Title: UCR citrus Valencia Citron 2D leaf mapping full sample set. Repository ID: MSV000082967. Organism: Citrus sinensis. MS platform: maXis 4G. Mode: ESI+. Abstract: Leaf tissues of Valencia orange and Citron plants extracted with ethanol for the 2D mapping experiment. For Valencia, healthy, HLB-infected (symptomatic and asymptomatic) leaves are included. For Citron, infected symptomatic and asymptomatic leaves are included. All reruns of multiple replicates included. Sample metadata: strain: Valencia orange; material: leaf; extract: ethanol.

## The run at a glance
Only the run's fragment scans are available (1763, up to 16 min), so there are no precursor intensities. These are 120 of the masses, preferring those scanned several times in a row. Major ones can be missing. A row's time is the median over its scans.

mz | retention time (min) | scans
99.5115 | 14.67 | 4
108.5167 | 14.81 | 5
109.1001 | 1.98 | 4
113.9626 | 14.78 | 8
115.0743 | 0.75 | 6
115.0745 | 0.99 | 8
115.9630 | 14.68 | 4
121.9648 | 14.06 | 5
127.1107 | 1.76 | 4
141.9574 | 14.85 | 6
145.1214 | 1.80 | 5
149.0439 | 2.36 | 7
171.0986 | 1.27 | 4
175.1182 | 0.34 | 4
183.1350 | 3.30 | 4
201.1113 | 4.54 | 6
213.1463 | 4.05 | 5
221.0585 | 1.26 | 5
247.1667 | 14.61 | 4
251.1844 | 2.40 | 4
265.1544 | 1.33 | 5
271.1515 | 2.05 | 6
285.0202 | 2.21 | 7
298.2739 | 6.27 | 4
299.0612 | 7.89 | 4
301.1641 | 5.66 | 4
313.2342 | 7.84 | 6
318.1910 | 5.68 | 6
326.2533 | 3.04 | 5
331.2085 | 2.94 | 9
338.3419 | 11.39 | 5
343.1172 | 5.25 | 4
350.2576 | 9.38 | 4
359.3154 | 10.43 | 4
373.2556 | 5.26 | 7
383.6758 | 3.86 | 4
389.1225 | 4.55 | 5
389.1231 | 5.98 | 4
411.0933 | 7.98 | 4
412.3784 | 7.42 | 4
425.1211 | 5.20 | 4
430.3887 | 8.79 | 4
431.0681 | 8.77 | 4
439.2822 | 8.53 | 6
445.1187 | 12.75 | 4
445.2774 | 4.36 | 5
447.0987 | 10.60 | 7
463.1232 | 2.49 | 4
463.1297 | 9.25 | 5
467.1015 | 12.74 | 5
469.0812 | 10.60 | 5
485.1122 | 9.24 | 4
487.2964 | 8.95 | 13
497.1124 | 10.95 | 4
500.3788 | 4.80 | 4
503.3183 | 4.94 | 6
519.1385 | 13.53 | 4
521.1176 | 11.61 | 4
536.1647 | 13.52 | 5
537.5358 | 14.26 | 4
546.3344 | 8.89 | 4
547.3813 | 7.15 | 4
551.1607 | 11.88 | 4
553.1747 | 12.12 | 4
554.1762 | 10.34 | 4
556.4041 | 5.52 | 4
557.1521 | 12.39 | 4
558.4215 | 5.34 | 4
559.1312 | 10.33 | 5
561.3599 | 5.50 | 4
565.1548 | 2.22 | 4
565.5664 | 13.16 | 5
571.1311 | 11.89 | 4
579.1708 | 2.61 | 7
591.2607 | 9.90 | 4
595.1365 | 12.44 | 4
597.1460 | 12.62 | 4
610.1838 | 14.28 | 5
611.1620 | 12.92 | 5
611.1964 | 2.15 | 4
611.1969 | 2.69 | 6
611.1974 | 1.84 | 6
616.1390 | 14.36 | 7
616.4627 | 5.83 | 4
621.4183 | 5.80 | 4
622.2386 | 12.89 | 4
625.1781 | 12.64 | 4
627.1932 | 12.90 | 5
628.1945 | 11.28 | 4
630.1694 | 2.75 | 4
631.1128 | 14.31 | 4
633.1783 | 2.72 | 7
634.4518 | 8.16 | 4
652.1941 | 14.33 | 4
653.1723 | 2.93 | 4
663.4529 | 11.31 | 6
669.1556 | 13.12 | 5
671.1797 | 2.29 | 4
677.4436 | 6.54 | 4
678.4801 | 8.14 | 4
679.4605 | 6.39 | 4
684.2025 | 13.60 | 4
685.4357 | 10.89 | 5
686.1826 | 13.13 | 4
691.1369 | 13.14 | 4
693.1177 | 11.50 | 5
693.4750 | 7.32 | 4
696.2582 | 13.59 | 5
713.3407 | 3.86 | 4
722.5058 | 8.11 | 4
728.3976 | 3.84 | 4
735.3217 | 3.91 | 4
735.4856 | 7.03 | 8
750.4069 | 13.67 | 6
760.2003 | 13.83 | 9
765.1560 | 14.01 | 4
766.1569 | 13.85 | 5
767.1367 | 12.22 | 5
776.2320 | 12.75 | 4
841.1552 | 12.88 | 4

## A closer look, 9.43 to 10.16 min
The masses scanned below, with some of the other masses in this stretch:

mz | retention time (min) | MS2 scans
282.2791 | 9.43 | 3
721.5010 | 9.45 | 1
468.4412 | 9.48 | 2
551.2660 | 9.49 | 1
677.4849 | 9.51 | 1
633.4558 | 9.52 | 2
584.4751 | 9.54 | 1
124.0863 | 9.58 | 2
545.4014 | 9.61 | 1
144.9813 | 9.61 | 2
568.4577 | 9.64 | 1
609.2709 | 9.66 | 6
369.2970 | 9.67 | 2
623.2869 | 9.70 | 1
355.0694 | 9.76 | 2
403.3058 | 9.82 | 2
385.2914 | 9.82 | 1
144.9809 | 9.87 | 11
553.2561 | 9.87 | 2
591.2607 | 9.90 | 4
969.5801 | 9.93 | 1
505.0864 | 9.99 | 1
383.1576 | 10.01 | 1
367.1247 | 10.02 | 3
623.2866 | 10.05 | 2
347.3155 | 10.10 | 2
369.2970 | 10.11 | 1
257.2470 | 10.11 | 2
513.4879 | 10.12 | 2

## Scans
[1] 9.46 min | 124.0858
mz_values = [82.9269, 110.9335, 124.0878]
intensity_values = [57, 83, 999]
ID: Composition C6H10N3+; not identified further. A better scan would help confirm this.

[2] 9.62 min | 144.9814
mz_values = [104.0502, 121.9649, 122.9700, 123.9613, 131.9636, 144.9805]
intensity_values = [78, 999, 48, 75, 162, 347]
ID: Likely inorganic or metal-containing ion. Confidence 0.80.

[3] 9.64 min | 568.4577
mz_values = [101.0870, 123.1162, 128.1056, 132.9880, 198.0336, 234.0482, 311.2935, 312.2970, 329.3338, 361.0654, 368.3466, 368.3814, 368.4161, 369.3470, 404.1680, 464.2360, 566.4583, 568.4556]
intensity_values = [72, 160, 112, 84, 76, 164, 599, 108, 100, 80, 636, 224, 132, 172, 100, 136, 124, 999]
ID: Tentative composition C33H62NO6+. A better scan would help confirm this.

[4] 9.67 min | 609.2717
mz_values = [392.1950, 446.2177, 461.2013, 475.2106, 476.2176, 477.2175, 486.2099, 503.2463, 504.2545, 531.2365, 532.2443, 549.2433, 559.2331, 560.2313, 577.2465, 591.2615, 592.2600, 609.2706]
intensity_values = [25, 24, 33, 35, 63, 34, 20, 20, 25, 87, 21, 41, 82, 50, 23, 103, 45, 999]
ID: Tentative composition C35H37N4O6+. Confidence 0.75.
Peak assignments: 392.1950 C23H26N3O3+ | 461.2013 C34H25N2+ | 477.2175 C31H29N2O3+ | 503.2463 C32H31N4O2+ | 504.2545 C34H34NO3+ | 531.2365 C33H31N4O3+ | 549.2433 C33H33N4O4+ | 559.2331 C34H31N4O4+ | 577.2465 C34H33N4O5+ | 591.2615 C35H35N4O5+ | 609.2706 precursor

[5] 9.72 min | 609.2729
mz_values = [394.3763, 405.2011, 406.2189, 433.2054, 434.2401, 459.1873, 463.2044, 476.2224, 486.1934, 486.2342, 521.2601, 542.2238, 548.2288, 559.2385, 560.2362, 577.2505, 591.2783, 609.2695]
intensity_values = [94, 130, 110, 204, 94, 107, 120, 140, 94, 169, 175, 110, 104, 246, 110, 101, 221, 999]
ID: Tentative composition C35H37N4O6+. A better scan would help confirm this. Confidence 0.81.
Peak assignments: 405.2011 C21H29N2O6+ | 433.2054 C21H29N4O6+ | 476.2224 C32H30NO3+ | 486.2342 C29H32N3O4+ | 542.2238 C31H32N3O6+ | 609.2695 precursor

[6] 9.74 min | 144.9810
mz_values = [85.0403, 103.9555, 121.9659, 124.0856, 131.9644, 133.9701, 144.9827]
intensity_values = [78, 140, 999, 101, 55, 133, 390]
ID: Likely inorganic or metal-containing ion. Confidence 0.80.

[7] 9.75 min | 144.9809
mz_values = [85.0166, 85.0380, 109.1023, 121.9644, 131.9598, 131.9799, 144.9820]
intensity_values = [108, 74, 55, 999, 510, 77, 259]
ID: Tentative composition C2H7ClO3P+. A better scan would help confirm this. Some main peaks are unassigned, so the spectrum may be mixed.

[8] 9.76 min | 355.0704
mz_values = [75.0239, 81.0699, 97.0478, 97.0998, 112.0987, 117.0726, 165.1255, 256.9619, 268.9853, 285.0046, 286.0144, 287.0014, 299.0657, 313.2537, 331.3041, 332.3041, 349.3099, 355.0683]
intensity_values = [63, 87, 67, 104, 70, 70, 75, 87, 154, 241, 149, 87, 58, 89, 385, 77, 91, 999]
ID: Low-mass fragments fit 97.0998 C7H13+, 81.0699 C6H9+. No formula scored well. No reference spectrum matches.

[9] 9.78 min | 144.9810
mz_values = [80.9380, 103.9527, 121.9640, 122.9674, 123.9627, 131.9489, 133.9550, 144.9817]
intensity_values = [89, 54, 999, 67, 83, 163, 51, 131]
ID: Tentative composition C2H7ClO3P+. A better scan would help confirm this. Some main peaks are unassigned, so the spectrum may be mixed.

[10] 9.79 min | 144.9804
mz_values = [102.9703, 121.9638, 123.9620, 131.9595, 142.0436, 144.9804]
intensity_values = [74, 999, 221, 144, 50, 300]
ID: Tentative composition C2H7ClO3P+. A better scan would help confirm this. Some main peaks are unassigned, so the spectrum may be mixed.

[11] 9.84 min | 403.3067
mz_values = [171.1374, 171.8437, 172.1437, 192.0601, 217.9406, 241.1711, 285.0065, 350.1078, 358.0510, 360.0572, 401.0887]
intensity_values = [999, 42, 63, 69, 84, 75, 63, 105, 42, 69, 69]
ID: [M+H]+ of C22H42O6; a weak lead is Triethylene glycol bis(2-ethylhexanoate), CCCCC(CC)C(=O)OCCOCCOCCOC(=O)C(CC)CCCC or something close to it. Confidence 0.57.
Possible structures for C22H42O6 [M+H]+ (probability): 0.23 Triethylene glycol bis(2-ethylhexanoate), CCCCC(CC)C(=O)OCCOCCOCCOC(=O)C(CC)CCCC | 0.77 something else
Peak assignments: 171.1374 C10H19O2+

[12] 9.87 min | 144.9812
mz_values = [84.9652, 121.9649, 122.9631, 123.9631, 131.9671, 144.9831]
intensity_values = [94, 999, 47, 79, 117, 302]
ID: Likely inorganic or metal-containing ion. Confidence 0.80.

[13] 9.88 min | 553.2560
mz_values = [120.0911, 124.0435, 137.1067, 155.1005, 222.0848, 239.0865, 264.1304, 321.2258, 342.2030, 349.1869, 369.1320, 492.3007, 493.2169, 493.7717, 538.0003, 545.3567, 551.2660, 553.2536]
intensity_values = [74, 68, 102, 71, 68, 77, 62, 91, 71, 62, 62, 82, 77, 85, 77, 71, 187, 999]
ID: Low-mass fragments fit 137.1067 C8H13N2+. No formula scored well. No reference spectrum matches.

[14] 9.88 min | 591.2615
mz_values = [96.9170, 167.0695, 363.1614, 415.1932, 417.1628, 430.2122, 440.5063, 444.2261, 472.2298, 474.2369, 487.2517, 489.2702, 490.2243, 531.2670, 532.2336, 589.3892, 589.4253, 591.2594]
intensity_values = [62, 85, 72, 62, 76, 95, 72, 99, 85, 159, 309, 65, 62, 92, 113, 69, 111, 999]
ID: Tentative composition C32H40NaO9+. A better scan would help confirm this.

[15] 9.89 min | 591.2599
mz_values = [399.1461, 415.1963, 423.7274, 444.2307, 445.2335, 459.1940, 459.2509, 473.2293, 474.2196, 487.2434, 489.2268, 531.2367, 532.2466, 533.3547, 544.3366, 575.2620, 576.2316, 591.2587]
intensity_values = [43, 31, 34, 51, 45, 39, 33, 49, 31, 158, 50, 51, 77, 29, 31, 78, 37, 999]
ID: Tentative composition C32H40NaO9+. A better scan would help confirm this. Confidence 0.75.
Peak assignments: 399.1461 C22H23O7+ | 415.1963 C20H31O9+ | 591.2587 precursor

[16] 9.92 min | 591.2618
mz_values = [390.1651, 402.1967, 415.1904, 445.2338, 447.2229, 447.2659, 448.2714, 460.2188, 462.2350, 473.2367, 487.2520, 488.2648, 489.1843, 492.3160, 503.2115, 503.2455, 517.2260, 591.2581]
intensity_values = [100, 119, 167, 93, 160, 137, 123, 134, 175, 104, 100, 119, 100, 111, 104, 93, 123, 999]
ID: Tentative composition C32H40NaO9+. A better scan would help confirm this.

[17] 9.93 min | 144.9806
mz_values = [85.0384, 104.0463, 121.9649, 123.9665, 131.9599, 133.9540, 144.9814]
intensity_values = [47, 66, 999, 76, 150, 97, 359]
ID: Tentative composition C2H7ClO3P+. A better scan would help confirm this. Some main peaks are unassigned, so the spectrum may be mixed.

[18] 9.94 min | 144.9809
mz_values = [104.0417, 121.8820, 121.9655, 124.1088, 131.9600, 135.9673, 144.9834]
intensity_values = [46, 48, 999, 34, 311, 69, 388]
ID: Tentative composition C2H7ClO3P+. A better scan would help confirm this. Some main peaks are unassigned, so the spectrum may be mixed.

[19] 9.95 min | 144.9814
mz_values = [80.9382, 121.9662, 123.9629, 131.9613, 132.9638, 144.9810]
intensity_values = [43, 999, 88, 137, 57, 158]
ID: Likely inorganic or metal-containing ion. Confidence 0.80.

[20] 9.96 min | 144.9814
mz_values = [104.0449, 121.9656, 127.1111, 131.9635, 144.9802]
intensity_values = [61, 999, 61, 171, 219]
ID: Tentative composition C2H7ClO3P+. A better scan would help confirm this. Some main peaks are unassigned, so the spectrum may be mixed.

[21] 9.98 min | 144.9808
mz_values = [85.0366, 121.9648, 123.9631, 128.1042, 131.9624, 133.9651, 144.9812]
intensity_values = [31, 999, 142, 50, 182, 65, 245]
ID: Likely inorganic or metal-containing ion. Confidence 0.80.

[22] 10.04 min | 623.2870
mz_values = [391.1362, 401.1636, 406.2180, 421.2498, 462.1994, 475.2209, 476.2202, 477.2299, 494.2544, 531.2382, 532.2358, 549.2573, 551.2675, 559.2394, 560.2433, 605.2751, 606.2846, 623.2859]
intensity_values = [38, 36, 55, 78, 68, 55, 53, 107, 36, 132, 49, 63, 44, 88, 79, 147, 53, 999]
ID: Tentative composition C36H39N4O6+. A better scan would help confirm this. Confidence 0.78.
Possible structures for C36H38N4O6 [M+H]+ (probability): 0.09 COC(=O)CCC1=C(C)c2cc3[nH]c(cc4[nH]c(cc5nc(cc1n2)C(CCC(=O)OC)=C5C)c(C1CO1)c4C)c(C1CO1)c3C | 0.08 COC(=O)CCc1c(C)c2cc3nc(cc4nc(cc5[nH]c(cc1[nH]2)c(CCC(=O)OC)c5C)C(CC=O)=C4C)C(CC=O)=C3C | 0.83 something else
Peak assignments: 391.1362 C21H19N4O4+ | 401.1636 C28H21N2O+ | 462.1994 C26H28N3O5+ | 475.2209 C28H31N2O5+ | 531.2382 C33H31N4O3+ | 551.2675 C33H35N4O4+ | 605.2751 C36H37N4O5+ | 623.2859 precursor

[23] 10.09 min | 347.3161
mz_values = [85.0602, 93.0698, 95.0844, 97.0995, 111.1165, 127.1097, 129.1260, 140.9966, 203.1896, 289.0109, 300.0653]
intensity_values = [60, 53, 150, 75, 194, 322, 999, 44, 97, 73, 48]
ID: Low-mass fragments fit 111.1165 C8H15+, 93.0698 C7H9+. No formula scored well. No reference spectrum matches.

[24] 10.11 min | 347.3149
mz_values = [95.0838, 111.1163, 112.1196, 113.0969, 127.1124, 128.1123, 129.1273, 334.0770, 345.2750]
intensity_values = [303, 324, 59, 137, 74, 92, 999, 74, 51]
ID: Low-mass fragments fit 127.1124 C8H15O+, 113.0969 C7H13O+, 111.1163 C8H15+. No formula scored well. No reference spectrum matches.

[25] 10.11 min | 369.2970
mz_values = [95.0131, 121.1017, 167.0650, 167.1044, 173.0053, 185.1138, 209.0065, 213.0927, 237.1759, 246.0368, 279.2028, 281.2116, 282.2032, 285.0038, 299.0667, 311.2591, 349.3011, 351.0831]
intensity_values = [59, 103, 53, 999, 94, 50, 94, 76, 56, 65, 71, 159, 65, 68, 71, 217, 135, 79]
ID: Low-mass fragments fit 121.1017 C9H13+, 95.0131 C5H3O2+. No formula scored well. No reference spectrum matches.

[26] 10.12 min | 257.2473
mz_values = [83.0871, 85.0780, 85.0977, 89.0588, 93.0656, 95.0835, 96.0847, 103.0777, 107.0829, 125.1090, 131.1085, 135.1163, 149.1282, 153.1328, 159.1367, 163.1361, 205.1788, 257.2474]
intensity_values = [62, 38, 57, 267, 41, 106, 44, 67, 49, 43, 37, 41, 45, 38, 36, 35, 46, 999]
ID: Composition C16H33O2+; not identified further.

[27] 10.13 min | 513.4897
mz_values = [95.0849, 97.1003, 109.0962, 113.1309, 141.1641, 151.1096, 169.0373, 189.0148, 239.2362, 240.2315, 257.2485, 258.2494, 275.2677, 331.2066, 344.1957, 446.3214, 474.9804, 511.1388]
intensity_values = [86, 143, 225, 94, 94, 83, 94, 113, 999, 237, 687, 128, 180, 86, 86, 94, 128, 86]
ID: Tentative composition C32H65O4+. Confidence 0.61.
Peak assignments: 95.0849 C7H11+ | 97.1003 C7H13+ | 113.1309 C8H17+ | 141.1641 C10H21+ | 239.2362 C16H31O+ | 257.2485 C16H33O2+

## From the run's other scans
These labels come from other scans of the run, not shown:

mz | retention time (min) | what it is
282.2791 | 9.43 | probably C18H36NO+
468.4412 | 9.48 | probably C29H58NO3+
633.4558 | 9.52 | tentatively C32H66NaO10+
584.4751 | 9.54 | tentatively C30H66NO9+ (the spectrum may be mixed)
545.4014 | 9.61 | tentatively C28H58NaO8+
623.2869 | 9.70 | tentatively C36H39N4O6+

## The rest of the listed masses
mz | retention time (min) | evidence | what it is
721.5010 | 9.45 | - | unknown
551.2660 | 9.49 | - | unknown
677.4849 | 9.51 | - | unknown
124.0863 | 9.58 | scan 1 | probably C6H10N3+
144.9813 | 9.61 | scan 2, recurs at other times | probably an inorganic or metal-containing ion (perhaps background, or a peak's tail)
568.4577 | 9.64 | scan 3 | tentatively C33H62NO6+
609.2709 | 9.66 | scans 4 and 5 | tentatively C35H37N4O6+
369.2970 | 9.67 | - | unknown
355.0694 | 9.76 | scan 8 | unknown
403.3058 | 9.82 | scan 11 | tentatively Triethylene glycol bis(2-ethylhexanoate) or an isomer, C22H42O6 [M+H]+, usually a lab contaminant
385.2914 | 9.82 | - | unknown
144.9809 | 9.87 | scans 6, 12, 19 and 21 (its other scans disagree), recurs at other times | probably an inorganic or metal-containing ion (perhaps background, or a peak's tail)
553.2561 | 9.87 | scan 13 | unknown
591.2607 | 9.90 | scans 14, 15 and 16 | tentatively C32H40NaO9+
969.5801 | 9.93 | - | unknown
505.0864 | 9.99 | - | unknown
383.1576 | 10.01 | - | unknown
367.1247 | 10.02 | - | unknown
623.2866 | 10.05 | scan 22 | tentatively C36H39N4O6+
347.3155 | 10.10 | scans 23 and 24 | unknown
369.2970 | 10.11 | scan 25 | unknown
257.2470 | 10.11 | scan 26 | probably C16H33O2+
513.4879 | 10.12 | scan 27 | tentatively C32H65O4+